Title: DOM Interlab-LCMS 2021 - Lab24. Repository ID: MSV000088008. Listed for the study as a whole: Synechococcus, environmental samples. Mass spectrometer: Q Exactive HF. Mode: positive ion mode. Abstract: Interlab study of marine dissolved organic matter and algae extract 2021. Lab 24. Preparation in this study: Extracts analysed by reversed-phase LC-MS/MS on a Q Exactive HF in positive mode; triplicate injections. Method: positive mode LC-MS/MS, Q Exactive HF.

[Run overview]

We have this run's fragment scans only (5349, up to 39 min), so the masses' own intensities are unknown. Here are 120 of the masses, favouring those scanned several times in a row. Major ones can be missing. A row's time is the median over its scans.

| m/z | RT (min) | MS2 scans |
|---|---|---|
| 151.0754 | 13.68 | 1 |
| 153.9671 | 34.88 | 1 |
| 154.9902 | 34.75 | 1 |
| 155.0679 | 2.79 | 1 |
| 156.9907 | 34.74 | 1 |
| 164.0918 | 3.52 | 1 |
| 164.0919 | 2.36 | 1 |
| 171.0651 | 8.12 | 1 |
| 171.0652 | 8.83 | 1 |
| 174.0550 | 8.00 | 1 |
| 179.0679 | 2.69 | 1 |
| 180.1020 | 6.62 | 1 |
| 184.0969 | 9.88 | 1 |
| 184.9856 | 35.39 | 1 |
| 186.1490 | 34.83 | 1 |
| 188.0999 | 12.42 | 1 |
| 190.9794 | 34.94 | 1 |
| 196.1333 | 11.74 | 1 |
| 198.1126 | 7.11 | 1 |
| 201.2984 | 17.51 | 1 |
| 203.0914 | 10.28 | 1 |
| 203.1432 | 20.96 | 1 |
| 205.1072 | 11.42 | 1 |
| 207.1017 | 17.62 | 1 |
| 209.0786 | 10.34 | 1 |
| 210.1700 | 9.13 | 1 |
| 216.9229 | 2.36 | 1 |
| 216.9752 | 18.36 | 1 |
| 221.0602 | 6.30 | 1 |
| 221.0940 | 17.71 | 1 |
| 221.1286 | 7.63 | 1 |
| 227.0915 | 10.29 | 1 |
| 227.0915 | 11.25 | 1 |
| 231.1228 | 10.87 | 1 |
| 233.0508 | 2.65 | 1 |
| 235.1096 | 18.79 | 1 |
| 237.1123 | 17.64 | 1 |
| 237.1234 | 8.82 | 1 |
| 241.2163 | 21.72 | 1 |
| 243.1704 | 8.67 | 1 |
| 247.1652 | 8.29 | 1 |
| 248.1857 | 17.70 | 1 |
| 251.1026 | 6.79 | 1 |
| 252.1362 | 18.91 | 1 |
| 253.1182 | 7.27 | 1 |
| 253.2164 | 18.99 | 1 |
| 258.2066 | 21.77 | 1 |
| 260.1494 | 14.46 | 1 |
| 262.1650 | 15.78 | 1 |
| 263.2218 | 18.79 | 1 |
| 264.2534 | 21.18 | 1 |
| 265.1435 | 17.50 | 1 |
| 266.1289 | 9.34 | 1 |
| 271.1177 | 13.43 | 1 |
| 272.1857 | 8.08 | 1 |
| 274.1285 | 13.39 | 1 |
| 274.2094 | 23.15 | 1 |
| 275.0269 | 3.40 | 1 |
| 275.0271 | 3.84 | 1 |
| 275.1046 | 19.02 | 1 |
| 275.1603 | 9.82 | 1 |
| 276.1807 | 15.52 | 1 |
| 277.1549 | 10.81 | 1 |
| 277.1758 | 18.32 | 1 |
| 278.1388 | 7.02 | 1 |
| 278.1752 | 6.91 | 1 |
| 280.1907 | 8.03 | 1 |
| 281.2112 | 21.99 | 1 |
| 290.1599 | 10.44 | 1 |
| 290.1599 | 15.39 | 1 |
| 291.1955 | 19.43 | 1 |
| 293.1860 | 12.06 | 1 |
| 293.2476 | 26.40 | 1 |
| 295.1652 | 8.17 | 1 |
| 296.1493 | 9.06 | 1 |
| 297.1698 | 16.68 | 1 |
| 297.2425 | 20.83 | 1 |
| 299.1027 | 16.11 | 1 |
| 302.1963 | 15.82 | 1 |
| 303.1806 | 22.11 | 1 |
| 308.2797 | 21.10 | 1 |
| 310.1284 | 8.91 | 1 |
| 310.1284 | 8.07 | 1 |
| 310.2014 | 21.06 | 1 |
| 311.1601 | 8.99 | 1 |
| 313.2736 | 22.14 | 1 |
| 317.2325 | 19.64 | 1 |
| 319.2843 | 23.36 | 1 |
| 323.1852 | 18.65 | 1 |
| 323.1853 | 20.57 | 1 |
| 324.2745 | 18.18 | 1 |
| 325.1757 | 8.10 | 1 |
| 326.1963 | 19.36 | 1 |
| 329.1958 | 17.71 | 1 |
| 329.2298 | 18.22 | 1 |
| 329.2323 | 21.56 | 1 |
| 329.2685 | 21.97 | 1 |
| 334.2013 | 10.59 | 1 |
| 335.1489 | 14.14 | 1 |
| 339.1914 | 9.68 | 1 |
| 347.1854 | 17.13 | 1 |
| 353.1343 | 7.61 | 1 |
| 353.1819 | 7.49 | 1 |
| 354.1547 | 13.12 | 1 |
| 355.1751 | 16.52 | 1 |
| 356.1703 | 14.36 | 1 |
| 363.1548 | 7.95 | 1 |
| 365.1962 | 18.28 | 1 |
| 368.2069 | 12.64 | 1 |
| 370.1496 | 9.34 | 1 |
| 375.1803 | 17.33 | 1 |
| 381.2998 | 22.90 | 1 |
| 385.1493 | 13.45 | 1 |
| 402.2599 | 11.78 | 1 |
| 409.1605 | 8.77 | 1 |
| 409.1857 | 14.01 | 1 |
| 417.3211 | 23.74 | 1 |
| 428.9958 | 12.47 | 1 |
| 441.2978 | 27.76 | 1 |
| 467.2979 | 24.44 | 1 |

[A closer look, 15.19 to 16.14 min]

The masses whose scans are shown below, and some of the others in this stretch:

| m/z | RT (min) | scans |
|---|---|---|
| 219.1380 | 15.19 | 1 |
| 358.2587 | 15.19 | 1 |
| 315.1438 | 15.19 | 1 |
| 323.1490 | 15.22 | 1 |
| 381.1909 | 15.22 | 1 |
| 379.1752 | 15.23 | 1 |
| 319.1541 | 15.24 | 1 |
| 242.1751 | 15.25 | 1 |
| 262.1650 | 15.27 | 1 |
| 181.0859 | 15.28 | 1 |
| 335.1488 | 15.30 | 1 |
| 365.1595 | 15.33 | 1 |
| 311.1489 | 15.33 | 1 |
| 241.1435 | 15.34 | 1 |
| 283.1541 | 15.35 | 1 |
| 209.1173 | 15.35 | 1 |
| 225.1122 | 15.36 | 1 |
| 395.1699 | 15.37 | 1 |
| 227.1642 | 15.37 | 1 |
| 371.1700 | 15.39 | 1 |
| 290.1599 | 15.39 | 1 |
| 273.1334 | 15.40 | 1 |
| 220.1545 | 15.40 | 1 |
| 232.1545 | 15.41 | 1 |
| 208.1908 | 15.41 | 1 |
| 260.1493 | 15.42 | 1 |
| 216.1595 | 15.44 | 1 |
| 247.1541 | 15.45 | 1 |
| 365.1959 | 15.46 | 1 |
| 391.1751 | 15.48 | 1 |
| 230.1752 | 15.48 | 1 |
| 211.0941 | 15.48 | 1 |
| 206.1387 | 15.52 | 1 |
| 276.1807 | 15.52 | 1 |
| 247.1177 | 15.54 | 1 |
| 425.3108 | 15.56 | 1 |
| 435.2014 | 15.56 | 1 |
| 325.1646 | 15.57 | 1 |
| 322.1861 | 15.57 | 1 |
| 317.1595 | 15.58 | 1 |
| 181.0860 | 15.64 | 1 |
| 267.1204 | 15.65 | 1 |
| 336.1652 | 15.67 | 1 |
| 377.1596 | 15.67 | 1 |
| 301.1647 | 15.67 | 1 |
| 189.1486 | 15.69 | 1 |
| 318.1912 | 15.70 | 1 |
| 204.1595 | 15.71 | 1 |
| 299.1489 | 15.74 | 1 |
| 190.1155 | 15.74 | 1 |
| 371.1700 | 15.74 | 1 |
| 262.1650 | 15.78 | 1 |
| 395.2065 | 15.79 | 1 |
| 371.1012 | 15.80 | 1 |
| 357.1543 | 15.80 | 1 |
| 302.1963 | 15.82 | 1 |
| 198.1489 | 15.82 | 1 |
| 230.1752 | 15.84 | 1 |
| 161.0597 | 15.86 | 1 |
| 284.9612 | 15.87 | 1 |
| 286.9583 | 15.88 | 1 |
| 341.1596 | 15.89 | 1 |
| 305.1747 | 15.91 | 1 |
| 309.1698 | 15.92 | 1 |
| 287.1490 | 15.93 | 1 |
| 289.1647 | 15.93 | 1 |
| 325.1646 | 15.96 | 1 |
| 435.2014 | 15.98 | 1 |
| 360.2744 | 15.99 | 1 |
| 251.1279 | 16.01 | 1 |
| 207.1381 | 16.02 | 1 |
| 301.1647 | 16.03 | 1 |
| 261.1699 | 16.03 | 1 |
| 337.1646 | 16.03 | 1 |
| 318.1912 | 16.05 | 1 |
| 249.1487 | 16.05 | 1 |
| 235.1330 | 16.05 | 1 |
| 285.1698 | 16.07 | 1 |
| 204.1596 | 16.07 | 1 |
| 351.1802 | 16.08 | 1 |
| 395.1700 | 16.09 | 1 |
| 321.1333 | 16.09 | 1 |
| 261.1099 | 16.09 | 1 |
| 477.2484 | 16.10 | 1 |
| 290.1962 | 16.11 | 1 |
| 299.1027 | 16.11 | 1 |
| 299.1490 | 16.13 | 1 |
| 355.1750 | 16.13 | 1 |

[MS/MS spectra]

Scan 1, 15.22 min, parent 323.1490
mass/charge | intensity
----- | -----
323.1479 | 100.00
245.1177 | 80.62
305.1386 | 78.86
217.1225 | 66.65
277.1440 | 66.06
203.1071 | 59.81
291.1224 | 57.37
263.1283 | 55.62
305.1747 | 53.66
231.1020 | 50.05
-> Likely formula C17H22O6 ([M+H]+, ion C17H23O6+). Estimated probability 0.87.
Annotated peaks: 323.1479 = C17H23O6+ (precursor); 305.1386 = C17H21O5+ (H2O lost); 291.1224 = C16H19O5+ (CH4O lost); 277.1440 = C16H21O4+ (CH2O2 lost); 263.1283 = C15H19O4+ (C2H4O2 lost); 245.1177 = C15H17O3+ (C2H6O3 lost); 231.1020 = C14H15O3+ (C3H8O3 lost); 217.1225 = C14H17O2+ (C3H6O4 lost); 203.1071 = C13H15O2+ (C4H8O4 lost)

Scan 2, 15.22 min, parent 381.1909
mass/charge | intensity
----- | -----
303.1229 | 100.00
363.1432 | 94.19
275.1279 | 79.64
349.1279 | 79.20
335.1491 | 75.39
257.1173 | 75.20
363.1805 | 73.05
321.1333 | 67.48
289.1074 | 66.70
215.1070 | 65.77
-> Likely formula C20H28O7 ([M+H]+, ion C20H29O7+). Estimated probability 0.94.
Annotated peaks: 363.1805 = C20H27O6+ (H2O lost); 335.1491 = C18H23O6+ (C2H6O lost); 321.1333 = C17H21O6+ (C3H8O lost); 303.1229 = C17H19O5+; 275.1279 = C16H19O4+ (C4H10O3 lost); 215.1070 = C14H15O2+ (C6H14O5 lost)

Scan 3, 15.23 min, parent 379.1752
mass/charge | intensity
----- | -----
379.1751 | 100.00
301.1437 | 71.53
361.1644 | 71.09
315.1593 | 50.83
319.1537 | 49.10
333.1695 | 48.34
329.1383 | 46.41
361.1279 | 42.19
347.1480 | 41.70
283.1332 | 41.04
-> Likely formula C20H26O7 ([M+H]+, ion C20H27O7+). Estimated probability 0.98.
Annotated peaks: 379.1751 = C20H27O7+ (precursor); 361.1644 = C20H25O6+ (H2O lost); 333.1695 = C19H25O5+ (CH2O2 lost); 329.1383 = C19H21O5+; 319.1537 = C18H23O5+ (C2H4O2 lost); 315.1593 = C19H23O4+ (CH2O2 + H2O lost); 301.1437 = C18H21O4+ (C2H6O3 lost); 283.1332 = C18H19O3+

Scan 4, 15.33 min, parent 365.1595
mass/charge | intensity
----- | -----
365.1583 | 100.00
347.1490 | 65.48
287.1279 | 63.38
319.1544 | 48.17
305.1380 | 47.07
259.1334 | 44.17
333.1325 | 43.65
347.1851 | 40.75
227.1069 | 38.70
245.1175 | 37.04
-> Likely formula C19H24O7 ([M+H]+, ion C19H25O7+). Estimated probability 0.88.
Annotated peaks: 365.1583 = C19H25O7+ (precursor); 347.1490 = C19H23O6+ (H2O lost); 319.1544 = C18H23O5+ (CH2O2 lost); 305.1380 = C17H21O5+ (C2H4O2 lost); 287.1279 = C17H19O4+ (C2H6O3 lost); 259.1334 = C16H19O3+ (C3H6O4 lost); 245.1175 = C15H17O3+ (C4H8O4 lost); 227.1069 = C15H15O2+ (C4H10O5 lost)

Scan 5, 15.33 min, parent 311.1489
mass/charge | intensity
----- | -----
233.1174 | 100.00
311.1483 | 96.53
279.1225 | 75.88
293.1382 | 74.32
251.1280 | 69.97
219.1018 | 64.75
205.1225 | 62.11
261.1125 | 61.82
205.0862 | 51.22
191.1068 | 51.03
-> Likely formula C16H22O6 ([M+H]+, ion C16H23O6+). Estimated probability 0.97.
Annotated peaks: 311.1483 = C16H23O6+ (precursor); 293.1382 = C16H21O5+ (H2O lost); 279.1225 = C15H19O5+ (CH4O lost); 261.1125 = C15H17O4+; 251.1280 = C14H19O4+ (C2H4O2 lost); 233.1174 = C14H17O3+ (C2H6O3 lost); 219.1018 = C13H15O3+ (C3H8O3 lost); 205.1225 = C13H17O2+ (C3H6O4 lost); 205.0862 = C12H13O3+ (C4H10O3 lost); 191.1068 = C12H15O2+ (C4H8O4 lost)

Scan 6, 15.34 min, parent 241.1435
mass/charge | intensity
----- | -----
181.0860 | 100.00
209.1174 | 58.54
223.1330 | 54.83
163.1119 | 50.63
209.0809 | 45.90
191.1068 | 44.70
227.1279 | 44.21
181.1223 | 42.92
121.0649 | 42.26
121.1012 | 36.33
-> The ion is C13H21O4+. Estimated probability 0.99.
Annotated peaks: 227.1279 = C12H19O4+ (CH2 lost); 223.1330 = C13H19O3+ (H2O lost); 209.1174 = C12H17O3+ (CH4O lost); 191.1068 = C12H15O2+; 181.1223 = C11H17O2+ (C2H4O2 lost); 181.0860 = C10H13O3+ (C3H8O lost); 163.1119 = C11H15O+ (C2H6O3 lost); 121.1012 = C9H13+ (C4H8O4 lost); 121.0649 = C8H9O+ (C5H12O3 lost)

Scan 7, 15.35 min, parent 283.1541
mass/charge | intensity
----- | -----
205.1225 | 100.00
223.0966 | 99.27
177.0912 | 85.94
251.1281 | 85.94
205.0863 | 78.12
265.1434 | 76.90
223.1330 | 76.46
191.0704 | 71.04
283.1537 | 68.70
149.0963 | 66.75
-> The ion is C15H23O5+. Estimated probability 1.00.
Annotated peaks: 283.1537 = C15H23O5+ (precursor); 265.1434 = C15H21O4+ (H2O lost); 251.1281 = C14H19O4+ (CH4O lost); 223.1330 = C13H19O3+ (C2H4O2 lost); 223.0966 = C12H15O4+ (C3H8O lost); 205.1225 = C13H17O2+ (C2H6O3 lost); 205.0863 = C12H13O3+; 177.0912 = C11H13O2+ (C4H10O3 lost); 149.0963 = C10H13O+ (C5H10O4 lost)

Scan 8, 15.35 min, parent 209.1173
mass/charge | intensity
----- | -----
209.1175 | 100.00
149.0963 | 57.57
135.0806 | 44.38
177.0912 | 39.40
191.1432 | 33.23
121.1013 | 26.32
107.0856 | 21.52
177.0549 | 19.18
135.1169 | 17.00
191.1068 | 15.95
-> The ion is C12H17O3+. Estimated probability 1.00.
Annotated peaks: 209.1175 = C12H17O3+ (precursor); 191.1068 = C12H15O2+ (H2O lost); 177.0912 = C11H13O2+ (CH4O lost); 149.0963 = C10H13O+ (C2H4O2 lost); 135.1169 = C10H15+ (C2H2O3 lost); 135.0806 = C9H11O+ (C3H6O2 lost); 121.1013 = C9H13+ (C3H4O3 lost); 107.0856 = C8H11+ (C4H6O3 lost)

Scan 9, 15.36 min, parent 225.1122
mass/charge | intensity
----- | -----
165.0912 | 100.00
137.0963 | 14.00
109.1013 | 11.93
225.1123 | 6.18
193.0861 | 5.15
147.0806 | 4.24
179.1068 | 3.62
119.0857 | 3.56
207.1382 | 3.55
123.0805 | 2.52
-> The ion is C12H17O4+. Estimated probability 1.00.
Annotated peaks: 225.1123 = C12H17O4+ (precursor); 193.0861 = C11H13O3+ (CH4O lost); 165.0912 = C10H13O2+ (C2H4O2 lost); 147.0806 = C10H11O+ (C2H6O3 lost); 137.0963 = C9H13O+ (C3H4O3 lost); 109.1013 = C8H13+ (C4H4O4 lost)

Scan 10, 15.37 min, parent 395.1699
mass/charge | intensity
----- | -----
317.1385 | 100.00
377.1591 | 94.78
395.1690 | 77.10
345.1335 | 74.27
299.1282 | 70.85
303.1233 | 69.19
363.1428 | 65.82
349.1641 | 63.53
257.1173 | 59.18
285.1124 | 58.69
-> Likely formula C20H26O8 ([M+H]+, ion C20H27O8+). Estimated probability 0.96.
Annotated peaks: 395.1690 = C20H27O8+ (precursor); 377.1591 = C20H25O7+ (H2O lost); 349.1641 = C19H25O6+ (CH2O2 lost); 345.1335 = C19H21O6+; 317.1385 = C18H21O5+ (C2H6O3 lost); 303.1233 = C17H19O5+ (C3H8O3 lost); 299.1282 = C18H19O4+; 285.1124 = C17H17O4+; 257.1173 = C16H17O3+ (C4H10O5 lost)

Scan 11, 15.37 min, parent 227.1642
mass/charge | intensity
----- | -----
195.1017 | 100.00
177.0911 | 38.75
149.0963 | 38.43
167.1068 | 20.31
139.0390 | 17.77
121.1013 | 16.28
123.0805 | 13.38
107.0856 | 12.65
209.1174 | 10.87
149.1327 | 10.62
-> Likely formula C13H22O3 ([M+H]+, ion C13H23O3+). Some main peaks are unassigned, so the spectrum may be mixed.

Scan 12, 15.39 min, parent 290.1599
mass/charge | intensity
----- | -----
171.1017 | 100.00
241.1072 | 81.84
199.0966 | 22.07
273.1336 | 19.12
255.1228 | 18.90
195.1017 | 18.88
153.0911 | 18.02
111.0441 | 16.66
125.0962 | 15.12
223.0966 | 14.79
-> The ion is C13H24NO6+. Estimated probability 1.00.
Annotated peaks: 273.1336 = C13H21O6+ (NH3 lost); 255.1228 = C13H19O5+ (H2O + NH3 lost); 241.1072 = C12H17O5+; 223.0966 = C12H15O4+; 199.0966 = C10H15O4+ (C3H9NO2 lost); 195.1017 = C11H15O3+; 171.1017 = C9H15O3+ (C4H9NO3 lost); 153.0911 = C9H13O2+ (C4H11NO4 lost); 125.0962 = C8H13O+ (C5H11NO5 lost); 111.0441 = C6H7O2+ (C7H17NO4 lost)

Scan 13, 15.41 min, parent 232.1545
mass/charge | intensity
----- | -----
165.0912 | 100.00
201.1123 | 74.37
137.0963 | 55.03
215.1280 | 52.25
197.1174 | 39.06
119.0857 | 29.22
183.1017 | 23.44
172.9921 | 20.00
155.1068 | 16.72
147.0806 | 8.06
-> The ion is C11H22NO4+. Estimated probability 1.00.
Annotated peaks: 215.1280 = C11H19O4+ (NH3 lost); 201.1123 = C10H17O4+ (CH5N lost); 197.1174 = C11H17O3+ (H2O + NH3 lost); 183.1017 = C10H15O3+; 165.0912 = C10H13O2+; 155.1068 = C9H15O2+ (C2H7NO2 lost); 147.0806 = C10H11O+; 137.0963 = C9H13O+; 119.0857 = C9H11+

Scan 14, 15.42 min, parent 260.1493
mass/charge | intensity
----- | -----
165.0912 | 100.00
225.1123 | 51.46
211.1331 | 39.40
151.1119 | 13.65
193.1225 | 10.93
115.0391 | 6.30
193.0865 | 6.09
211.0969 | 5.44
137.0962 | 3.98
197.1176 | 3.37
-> Likely formula C12H18O5 ([M+NH4]+, ion C12H22NO5+). Estimated probability 0.99.
Annotated peaks: 225.1123 = C12H17O4+ (H2O + NH3 lost); 211.0969 = C11H15O4+; 193.0865 = C11H13O3+; 165.0912 = C10H13O2+; 151.1119 = C10H15O+ (C2H7NO4 lost); 115.0391 = C5H7O3+ (C7H15NO2 lost)

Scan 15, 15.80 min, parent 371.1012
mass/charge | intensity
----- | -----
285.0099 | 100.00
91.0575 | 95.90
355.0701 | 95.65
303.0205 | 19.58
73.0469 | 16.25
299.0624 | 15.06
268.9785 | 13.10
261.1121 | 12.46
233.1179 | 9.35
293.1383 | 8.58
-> Likely siloxane background ion. Estimated probability 0.53.

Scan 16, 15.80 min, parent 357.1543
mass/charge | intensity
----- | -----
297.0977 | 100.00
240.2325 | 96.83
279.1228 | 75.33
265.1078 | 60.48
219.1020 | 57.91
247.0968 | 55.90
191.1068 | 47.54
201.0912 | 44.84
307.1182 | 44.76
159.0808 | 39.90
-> Likely formula C17H24O8 ([M+H]+, ion C17H25O8+). Estimated probability 0.89.
Annotated peaks: 307.1182 = C16H19O6+; 297.0977 = C14H17O7+ (C3H8O lost); 279.1228 = C15H19O5+ (C2H6O3 lost); 265.1078 = C14H17O5+ (C3H8O3 lost); 247.0968 = C14H15O4+; 219.1020 = C13H15O3+ (C4H10O5 lost); 191.1068 = C12H15O2+ (C5H10O6 lost); 159.0808 = C11H11O+ (C6H14O7 lost)

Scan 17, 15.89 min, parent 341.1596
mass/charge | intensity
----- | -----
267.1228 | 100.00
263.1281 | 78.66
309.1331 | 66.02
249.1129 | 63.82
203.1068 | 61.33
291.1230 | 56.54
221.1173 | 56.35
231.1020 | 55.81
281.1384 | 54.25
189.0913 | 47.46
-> Likely formula C17H24O7 ([M+H]+, ion C17H25O7+). Estimated probability 0.92.
Annotated peaks: 309.1331 = C16H21O6+ (CH4O lost); 291.1230 = C16H19O5+; 281.1384 = C15H21O5+ (C2H4O2 lost); 267.1228 = C14H19O5+ (C3H6O2 lost); 263.1281 = C15H19O4+ (C2H6O3 lost); 249.1129 = C14H17O4+ (C3H8O3 lost); 231.1020 = C14H15O3+; 221.1173 = C13H17O3+ (C4H8O4 lost); 203.1068 = C13H15O2+ (C4H10O5 lost); 189.0913 = C12H13O2+ (C5H12O5 lost)

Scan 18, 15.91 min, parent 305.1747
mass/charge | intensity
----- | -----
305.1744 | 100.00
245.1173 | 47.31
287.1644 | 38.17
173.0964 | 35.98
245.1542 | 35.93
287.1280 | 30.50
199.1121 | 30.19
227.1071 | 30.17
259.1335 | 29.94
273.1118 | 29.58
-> The ion is C18H25O4+. Estimated probability 1.00.
Annotated peaks: 305.1744 = C18H25O4+ (precursor); 287.1644 = C18H23O3+ (H2O lost); 259.1335 = C16H19O3+ (C2H6O lost); 245.1542 = C16H21O2+ (C2H4O2 lost); 245.1173 = C15H17O3+ (C3H8O lost); 227.1071 = C15H15O2+; 199.1121 = C14H15O+ (C4H10O3 lost); 173.0964 = C12H13O+ (C6H12O3 lost)

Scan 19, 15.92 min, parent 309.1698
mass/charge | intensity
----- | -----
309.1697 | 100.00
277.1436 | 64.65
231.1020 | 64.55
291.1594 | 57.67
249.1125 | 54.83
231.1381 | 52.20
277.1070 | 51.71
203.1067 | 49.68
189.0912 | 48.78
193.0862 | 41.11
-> The ion is C17H25O5+. Estimated probability 0.99.
Annotated peaks: 309.1697 = C17H25O5+ (precursor); 291.1594 = C17H23O4+ (H2O lost); 277.1436 = C16H21O4+ (CH4O lost); 249.1125 = C14H17O4+ (C3H8O lost); 231.1381 = C15H19O2+ (C2H6O3 lost); 231.1020 = C14H15O3+; 203.1067 = C13H15O2+ (C4H10O3 lost); 193.0862 = C11H13O3+ (C6H12O2 lost); 189.0912 = C12H13O2+ (C5H12O3 lost)

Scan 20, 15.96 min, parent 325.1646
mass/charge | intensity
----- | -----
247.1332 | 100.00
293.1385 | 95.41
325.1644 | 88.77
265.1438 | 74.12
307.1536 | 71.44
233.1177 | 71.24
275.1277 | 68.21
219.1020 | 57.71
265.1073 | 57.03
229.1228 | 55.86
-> Likely formula C17H24O6 ([M+H]+, ion C17H25O6+). Estimated probability 0.87.
Annotated peaks: 325.1644 = C17H25O6+ (precursor); 307.1536 = C17H23O5+ (H2O lost); 293.1385 = C16H21O5+ (CH4O lost); 275.1277 = C16H19O4+; 265.1438 = C15H21O4+ (C2H4O2 lost); 265.1073 = C14H17O5+ (C3H8O lost); 247.1332 = C15H19O3+ (C2H6O3 lost); 233.1177 = C14H17O3+ (C3H8O3 lost); 229.1228 = C15H17O2+; 219.1020 = C13H15O3+ (C4H10O3 lost)

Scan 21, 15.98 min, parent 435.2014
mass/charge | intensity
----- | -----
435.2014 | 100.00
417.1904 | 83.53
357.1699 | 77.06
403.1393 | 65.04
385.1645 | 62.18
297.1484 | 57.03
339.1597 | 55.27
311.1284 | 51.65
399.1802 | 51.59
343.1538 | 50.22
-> Likely formula C23H30O8 ([M+H]+, ion C23H31O8+). Estimated probability 0.88.
Annotated peaks: 435.2014 = C23H31O8+ (precursor); 417.1904 = C23H29O7+ (H2O lost); 399.1802 = C23H27O6+ (2 H2O lost); 385.1645 = C22H25O6+; 357.1699 = C21H25O5+ (C2H6O3 lost); 343.1538 = C20H23O5+ (C3H8O3 lost); 339.1597 = C21H23O4+; 297.1484 = C19H21O3+ (C4H10O5 lost)

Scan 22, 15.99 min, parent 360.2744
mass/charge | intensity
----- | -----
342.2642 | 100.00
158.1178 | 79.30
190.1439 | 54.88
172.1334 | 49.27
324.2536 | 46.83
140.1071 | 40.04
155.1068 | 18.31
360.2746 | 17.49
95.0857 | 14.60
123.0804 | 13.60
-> Likely formula C19H37NO5 ([M+H]+, ion C19H38NO5+). Estimated probability 0.98.
Annotated peaks: 360.2746 = C19H38NO5+ (precursor); 342.2642 = C19H36NO4+ (H2O lost); 324.2536 = C19H34NO3+ (2 H2O lost); 190.1439 = C9H20NO3+ (C10H18O2 lost); 172.1334 = C9H18NO2+ (C10H20O3 lost); 158.1178 = C8H16NO2+; 155.1068 = C9H15O2+; 140.1071 = C8H14NO+; 123.0804 = C8H11O+; 95.0857 = C7H11+

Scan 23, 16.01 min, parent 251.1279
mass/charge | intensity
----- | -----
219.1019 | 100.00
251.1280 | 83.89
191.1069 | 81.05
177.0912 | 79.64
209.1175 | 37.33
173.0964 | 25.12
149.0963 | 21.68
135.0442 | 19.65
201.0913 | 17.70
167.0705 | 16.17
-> The ion is C14H19O4+. Estimated probability 1.00.
Annotated peaks: 251.1280 = C14H19O4+ (precursor); 219.1019 = C13H15O3+ (CH4O lost); 209.1175 = C12H17O3+ (C2H2O lost); 201.0913 = C13H13O2+; 191.1069 = C12H15O2+ (C2H4O2 lost); 177.0912 = C11H13O2+ (C3H6O2 lost); 173.0964 = C12H13O+ (C2H6O3 lost); 167.0705 = C9H11O3+ (C5H8O lost); 149.0963 = C10H13O+ (C4H6O3 lost); 135.0442 = C8H7O2+ (C6H12O2 lost)

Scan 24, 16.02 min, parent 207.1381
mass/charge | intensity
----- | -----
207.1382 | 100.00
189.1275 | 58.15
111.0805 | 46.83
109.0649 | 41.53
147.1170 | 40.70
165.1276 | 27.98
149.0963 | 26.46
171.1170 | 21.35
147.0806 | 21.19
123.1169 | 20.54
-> The ion is C13H19O2+. Estimated probability 1.00.
Annotated peaks: 207.1382 = C13H19O2+ (precursor); 189.1275 = C13H17O+ (H2O lost); 171.1170 = C13H15+ (2 H2O lost); 165.1276 = C11H17O+ (C2H2O lost); 149.0963 = C10H13O+ (C3H6O lost); 147.1170 = C11H15+ (C2H4O2 lost); 147.0806 = C10H11O+ (C3H8O lost); 123.1169 = C9H15+ (C4H4O2 lost); 111.0805 = C7H11O+ (C6H8O lost); 109.0649 = C7H9O+ (C6H10O lost)

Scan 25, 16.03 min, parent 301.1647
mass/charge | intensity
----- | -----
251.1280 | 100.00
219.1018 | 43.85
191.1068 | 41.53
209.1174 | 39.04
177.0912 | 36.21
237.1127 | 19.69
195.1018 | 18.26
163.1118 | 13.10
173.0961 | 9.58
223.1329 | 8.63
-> Likely formula C15H24O6 ([M+H]+, ion C15H25O6+). Estimated probability 0.98.
Annotated peaks: 251.1280 = C14H19O4+; 237.1127 = C13H17O4+; 223.1329 = C13H19O3+ (C2H6O3 lost); 219.1018 = C13H15O3+; 209.1174 = C12H17O3+ (C3H8O3 lost); 195.1018 = C11H15O3+ (C4H10O3 lost); 191.1068 = C12H15O2+; 173.0961 = C12H13O+; 163.1118 = C11H15O+ (C4H10O5 lost)

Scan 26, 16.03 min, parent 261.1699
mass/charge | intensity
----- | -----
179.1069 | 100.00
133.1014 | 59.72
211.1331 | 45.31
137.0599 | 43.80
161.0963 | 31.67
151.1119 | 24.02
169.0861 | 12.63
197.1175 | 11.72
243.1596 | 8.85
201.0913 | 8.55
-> Likely formula C13H24O5 ([M+H]+, ion C13H25O5+). Estimated probability 0.97.
Annotated peaks: 243.1596 = C13H23O4+ (H2O lost); 211.1331 = C12H19O3+; 197.1175 = C11H17O3+; 179.1069 = C11H15O2+; 161.0963 = C11H13O+; 151.1119 = C10H15O+; 137.0599 = C8H9O2+; 133.1014 = C10H13+

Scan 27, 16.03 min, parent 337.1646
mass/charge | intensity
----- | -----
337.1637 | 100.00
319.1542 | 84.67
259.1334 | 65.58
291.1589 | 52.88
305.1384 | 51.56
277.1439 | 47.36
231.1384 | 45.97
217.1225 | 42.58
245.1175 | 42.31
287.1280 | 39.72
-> Likely formula C18H24O6 ([M+H]+, ion C18H25O6+). Estimated probability 0.83.
Annotated peaks: 337.1637 = C18H25O6+ (precursor); 319.1542 = C18H23O5+ (H2O lost); 305.1384 = C17H21O5+ (CH4O lost); 291.1589 = C17H23O4+ (CH2O2 lost); 287.1280 = C17H19O4+; 277.1439 = C16H21O4+ (C2H4O2 lost); 259.1334 = C16H19O3+ (C2H6O3 lost); 245.1175 = C15H17O3+ (C3H8O3 lost); 231.1384 = C15H19O2+ (C3H6O4 lost); 217.1225 = C14H17O2+ (C4H8O4 lost)

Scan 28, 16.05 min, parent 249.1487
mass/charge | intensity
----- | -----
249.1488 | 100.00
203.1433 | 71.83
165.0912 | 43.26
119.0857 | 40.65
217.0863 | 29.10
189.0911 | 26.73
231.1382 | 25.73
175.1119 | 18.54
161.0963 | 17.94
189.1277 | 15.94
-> Likely formula C15H20O3 ([M+H]+, ion C15H21O3+). Estimated probability 0.76.
Annotated peaks: 249.1488 = C15H21O3+ (precursor); 231.1382 = C15H19O2+ (H2O lost); 203.1433 = C14H19O+ (CH2O2 lost); 189.1277 = C13H17O+ (C2H4O2 lost); 189.0911 = C12H13O2+ (C3H8O lost); 175.1119 = C12H15O+ (C3H6O2 lost); 165.0912 = C10H13O2+ (C5H8O lost); 161.0963 = C11H13O+ (C4H8O2 lost); 119.0857 = C9H11+ (C6H10O3 lost)

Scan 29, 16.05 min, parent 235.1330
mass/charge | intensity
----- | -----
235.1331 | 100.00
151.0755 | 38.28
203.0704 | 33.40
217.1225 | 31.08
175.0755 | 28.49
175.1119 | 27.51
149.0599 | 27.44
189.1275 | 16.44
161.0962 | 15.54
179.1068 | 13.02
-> The ion is C14H19O3+. Estimated probability 1.00.
Annotated peaks: 235.1331 = C14H19O3+ (precursor); 217.1225 = C14H17O2+ (H2O lost); 189.1275 = C13H17O+ (CH2O2 lost); 179.1068 = C11H15O2+ (C3H4O lost); 175.1119 = C12H15O+ (C2H4O2 lost); 175.0755 = C11H11O2+ (C3H8O lost); 161.0962 = C11H13O+ (C3H6O2 lost); 151.0755 = C9H11O2+ (C5H8O lost); 149.0599 = C9H9O2+ (C5H10O lost)

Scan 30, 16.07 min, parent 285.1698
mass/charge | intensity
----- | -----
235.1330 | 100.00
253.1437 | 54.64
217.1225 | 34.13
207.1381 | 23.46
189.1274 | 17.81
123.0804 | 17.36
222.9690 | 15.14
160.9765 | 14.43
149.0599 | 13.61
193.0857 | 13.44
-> Likely formula C15H24O5 ([M+H]+, ion C15H25O5+). Estimated probability 0.94.
Annotated peaks: 253.1437 = C14H21O4+ (CH4O lost); 235.1330 = C14H19O3+; 217.1225 = C14H17O2+; 207.1381 = C13H19O2+ (C2H6O3 lost); 189.1274 = C13H17O+; 149.0599 = C9H9O2+; 123.0804 = C8H11O+ (C7H14O4 lost)

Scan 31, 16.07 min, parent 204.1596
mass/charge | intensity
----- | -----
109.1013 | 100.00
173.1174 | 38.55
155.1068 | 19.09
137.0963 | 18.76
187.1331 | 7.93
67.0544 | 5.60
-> The ion is C10H22NO3+. Estimated probability 1.00.
Annotated peaks: 187.1331 = C10H19O3+ (NH3 lost); 173.1174 = C9H17O3+ (CH5N lost); 155.1068 = C9H15O2+; 137.0963 = C9H13O+; 109.1013 = C8H13+; 67.0544 = C5H7+

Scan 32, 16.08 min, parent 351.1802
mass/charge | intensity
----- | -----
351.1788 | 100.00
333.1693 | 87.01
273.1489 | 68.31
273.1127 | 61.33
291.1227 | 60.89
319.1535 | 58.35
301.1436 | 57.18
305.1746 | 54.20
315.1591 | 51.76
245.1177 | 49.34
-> Likely formula C19H26O6 ([M+H]+, ion C19H27O6+). Estimated probability 0.84.
Annotated peaks: 351.1788 = C19H27O6+ (precursor); 333.1693 = C19H25O5+ (H2O lost); 319.1535 = C18H23O5+ (CH4O lost); 315.1591 = C19H23O4+ (2 H2O lost); 305.1746 = C18H25O4+ (CH2O2 lost); 301.1436 = C18H21O4+; 291.1227 = C16H19O5+ (C3H8O lost); 273.1489 = C17H21O3+ (C2H6O3 lost); 273.1127 = C16H17O4+; 245.1177 = C15H17O3+ (C4H10O3 lost)

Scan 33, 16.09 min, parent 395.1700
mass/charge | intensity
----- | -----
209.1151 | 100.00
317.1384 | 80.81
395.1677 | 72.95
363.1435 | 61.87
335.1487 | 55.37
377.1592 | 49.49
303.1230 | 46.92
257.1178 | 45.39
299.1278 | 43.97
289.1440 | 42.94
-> Mass differences fit H2O to 377.1592, CH4O to 363.1435, C2H4O2 to 335.1487. No confident formula. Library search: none.

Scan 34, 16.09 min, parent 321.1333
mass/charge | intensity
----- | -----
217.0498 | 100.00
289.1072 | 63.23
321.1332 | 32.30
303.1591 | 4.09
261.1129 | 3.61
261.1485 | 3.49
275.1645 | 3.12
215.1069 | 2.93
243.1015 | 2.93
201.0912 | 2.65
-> The ion is C17H21O6+. Estimated probability 1.00.
Annotated peaks: 321.1332 = C17H21O6+ (precursor); 289.1072 = C16H17O5+ (CH4O lost); 217.0498 = C12H9O4+ (C5H12O2 lost)

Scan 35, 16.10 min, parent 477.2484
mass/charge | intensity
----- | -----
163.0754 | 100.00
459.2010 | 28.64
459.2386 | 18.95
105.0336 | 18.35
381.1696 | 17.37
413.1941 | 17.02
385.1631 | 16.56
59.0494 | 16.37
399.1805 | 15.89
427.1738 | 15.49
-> The ion is C26H37O8+. Estimated probability 0.91.
Annotated peaks: 459.2386 = C26H35O7+ (H2O lost); 399.1805 = C23H27O6+; 381.1696 = C23H25O5+; 163.0754 = C10H11O2+; 105.0336 = C7H5O+; 59.0494 = C3H7O+

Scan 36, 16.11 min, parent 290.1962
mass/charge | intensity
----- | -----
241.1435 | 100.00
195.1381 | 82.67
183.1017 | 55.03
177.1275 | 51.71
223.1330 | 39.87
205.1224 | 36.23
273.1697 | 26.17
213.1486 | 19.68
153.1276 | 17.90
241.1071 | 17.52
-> Likely formula C14H24O5 ([M+NH4]+, ion C14H28NO5+). Estimated probability 0.97.
Annotated peaks: 273.1697 = C14H25O5+ (NH3 lost); 241.1435 = C13H21O4+; 223.1330 = C13H19O3+; 213.1486 = C12H21O3+ (C2H7NO2 lost); 205.1224 = C13H17O2+; 195.1381 = C12H19O2+; 177.1275 = C12H17O+; 153.1276 = C10H17O+ (C4H11NO4 lost)

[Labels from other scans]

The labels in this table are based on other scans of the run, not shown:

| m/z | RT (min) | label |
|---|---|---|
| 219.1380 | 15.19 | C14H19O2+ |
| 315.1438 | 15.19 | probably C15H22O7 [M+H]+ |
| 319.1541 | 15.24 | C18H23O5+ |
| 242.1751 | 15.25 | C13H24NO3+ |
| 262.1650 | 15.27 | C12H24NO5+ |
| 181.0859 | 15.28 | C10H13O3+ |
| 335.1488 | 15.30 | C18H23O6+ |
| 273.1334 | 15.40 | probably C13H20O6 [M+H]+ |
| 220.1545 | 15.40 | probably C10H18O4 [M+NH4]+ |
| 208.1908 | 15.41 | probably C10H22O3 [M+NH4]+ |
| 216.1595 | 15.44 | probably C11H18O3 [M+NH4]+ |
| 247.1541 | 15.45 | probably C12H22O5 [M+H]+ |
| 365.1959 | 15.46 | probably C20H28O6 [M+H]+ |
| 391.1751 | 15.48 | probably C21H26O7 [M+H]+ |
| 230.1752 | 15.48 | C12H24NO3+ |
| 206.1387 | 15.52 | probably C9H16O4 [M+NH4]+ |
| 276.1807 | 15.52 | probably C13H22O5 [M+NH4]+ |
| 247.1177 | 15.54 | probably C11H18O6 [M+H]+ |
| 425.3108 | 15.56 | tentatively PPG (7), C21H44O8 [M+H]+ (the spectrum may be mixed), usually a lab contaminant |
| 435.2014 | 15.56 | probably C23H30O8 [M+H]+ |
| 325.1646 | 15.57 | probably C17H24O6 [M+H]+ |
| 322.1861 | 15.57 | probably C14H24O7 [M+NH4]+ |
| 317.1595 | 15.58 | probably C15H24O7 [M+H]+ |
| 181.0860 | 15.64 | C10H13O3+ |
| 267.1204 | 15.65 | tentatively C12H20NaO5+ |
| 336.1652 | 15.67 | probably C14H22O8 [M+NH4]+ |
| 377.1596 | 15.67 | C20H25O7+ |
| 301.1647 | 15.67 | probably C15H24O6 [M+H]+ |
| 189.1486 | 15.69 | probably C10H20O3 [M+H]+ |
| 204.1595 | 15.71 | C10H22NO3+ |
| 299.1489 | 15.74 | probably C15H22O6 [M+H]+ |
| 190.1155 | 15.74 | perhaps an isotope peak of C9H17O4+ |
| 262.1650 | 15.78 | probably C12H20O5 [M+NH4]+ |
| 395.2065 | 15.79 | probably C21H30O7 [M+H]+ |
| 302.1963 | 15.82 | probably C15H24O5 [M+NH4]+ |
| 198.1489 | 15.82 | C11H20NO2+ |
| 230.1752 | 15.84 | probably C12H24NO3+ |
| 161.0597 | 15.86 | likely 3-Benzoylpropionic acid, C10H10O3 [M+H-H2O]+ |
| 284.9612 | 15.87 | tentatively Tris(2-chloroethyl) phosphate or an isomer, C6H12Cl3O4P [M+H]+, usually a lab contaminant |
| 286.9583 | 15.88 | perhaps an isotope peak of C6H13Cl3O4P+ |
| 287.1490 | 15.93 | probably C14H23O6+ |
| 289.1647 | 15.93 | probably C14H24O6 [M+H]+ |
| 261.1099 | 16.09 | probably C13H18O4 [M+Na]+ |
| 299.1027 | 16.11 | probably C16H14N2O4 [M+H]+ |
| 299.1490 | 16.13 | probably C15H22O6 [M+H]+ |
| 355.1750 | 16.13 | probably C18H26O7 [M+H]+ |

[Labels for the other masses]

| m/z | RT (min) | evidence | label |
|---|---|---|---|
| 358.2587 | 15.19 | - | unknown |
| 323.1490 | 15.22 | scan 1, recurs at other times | probably C17H22O6 [M+H]+ (perhaps background, or a peak's tail) |
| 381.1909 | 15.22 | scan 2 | probably C20H28O7 [M+H]+ |
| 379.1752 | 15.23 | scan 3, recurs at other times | probably C20H26O7 [M+H]+ (perhaps background, or a peak's tail) |
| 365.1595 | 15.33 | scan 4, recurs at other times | probably C19H24O7 [M+H]+ (perhaps background, or a peak's tail) |
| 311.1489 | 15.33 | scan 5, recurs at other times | probably C16H22O6 [M+H]+ (perhaps background, or a peak's tail) |
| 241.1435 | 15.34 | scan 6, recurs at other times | C13H21O4+ (perhaps background, or a peak's tail) |
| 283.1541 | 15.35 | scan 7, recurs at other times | C15H23O5+ (perhaps background, or a peak's tail) |
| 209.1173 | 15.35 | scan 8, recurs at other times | C12H17O3+ (perhaps background, or a peak's tail) |
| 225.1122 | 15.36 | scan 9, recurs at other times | C12H17O4+ (perhaps background, or a peak's tail) |
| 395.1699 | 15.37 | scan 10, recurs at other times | probably C20H26O8 [M+H]+ (perhaps background, or a peak's tail) |
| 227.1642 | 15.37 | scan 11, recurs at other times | probably C13H22O3 [M+H]+ (the spectrum may be mixed) (perhaps background, or a peak's tail) |
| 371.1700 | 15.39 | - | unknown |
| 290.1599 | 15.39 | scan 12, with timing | probably [M+NH4]+ of the molecule that gives 273.1334 (C13H20O6) |
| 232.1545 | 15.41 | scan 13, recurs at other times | C11H22NO4+ (perhaps background, or a peak's tail) |
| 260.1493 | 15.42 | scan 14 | probably C12H18O5 [M+NH4]+ |
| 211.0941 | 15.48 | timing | probably [M+Na]+ of the molecule that gives 206.1387 (C9H16O4) |
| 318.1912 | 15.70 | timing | probably [M+NH4]+ of the molecule that gives 301.1647 (C15H24O6) |
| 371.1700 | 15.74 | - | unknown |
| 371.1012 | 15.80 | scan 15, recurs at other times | probably a siloxane background ion (perhaps background, or a peak's tail) |
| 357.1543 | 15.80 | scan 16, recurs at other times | probably C17H24O8 [M+H]+ (perhaps background, or a peak's tail) |
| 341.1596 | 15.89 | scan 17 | probably C17H24O7 [M+H]+ |
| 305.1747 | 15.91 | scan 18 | C18H25O4+ |
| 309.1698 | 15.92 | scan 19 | C17H25O5+ |
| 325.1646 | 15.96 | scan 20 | probably C17H24O6 [M+H]+ |
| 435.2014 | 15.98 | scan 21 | probably C23H30O8 [M+H]+ |
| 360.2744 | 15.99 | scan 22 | probably C19H37NO5 [M+H]+ |
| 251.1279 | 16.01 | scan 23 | C14H19O4+ |
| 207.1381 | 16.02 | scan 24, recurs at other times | C13H19O2+ (perhaps background, or a peak's tail) |
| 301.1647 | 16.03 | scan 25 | probably C15H24O6 [M+H]+ |
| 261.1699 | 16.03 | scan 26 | probably C13H24O5 [M+H]+ |
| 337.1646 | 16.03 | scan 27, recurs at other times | probably C18H24O6 [M+H]+ (perhaps background, or a peak's tail) |
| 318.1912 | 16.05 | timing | probably [M+NH4]+ of the molecule that gives 301.1647 (C15H24O6) |
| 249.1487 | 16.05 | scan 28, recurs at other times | probably C15H20O3 [M+H]+ (perhaps background, or a peak's tail) |
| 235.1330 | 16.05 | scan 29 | C14H19O3+ |
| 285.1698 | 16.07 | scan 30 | probably C15H24O5 [M+H]+ |
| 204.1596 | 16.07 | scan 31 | C10H22NO3+ |
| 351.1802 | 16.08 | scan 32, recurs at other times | probably C19H26O6 [M+H]+ (perhaps background, or a peak's tail) |
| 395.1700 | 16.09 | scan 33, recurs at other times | unknown (perhaps background, or a peak's tail) |
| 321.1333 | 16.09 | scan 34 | C17H21O6+ |
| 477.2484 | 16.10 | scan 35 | C26H37O8+ |
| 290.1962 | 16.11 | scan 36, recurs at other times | probably C14H24O5 [M+NH4]+ (perhaps background, or a peak's tail) |

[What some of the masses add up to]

- At 15.40 min, 2 masses probably come from one molecule, C13H20O6: 273.1334 [M+H]+ and 290.1599 [M+NH4]+.
- At 15.52 min, 2 masses probably come from one molecule, C9H16O4: 206.1387 [M+NH4]+ and 211.0941 [M+Na]+.
- At 15.67 min, 2 masses probably come from one molecule, C15H24O6: 301.1647 [M+H]+ and 318.1912 [M+NH4]+.
- At 16.03 min, 2 masses probably come from one molecule, C15H24O6: 301.1647 [M+H]+ and 318.1912 [M+NH4]+.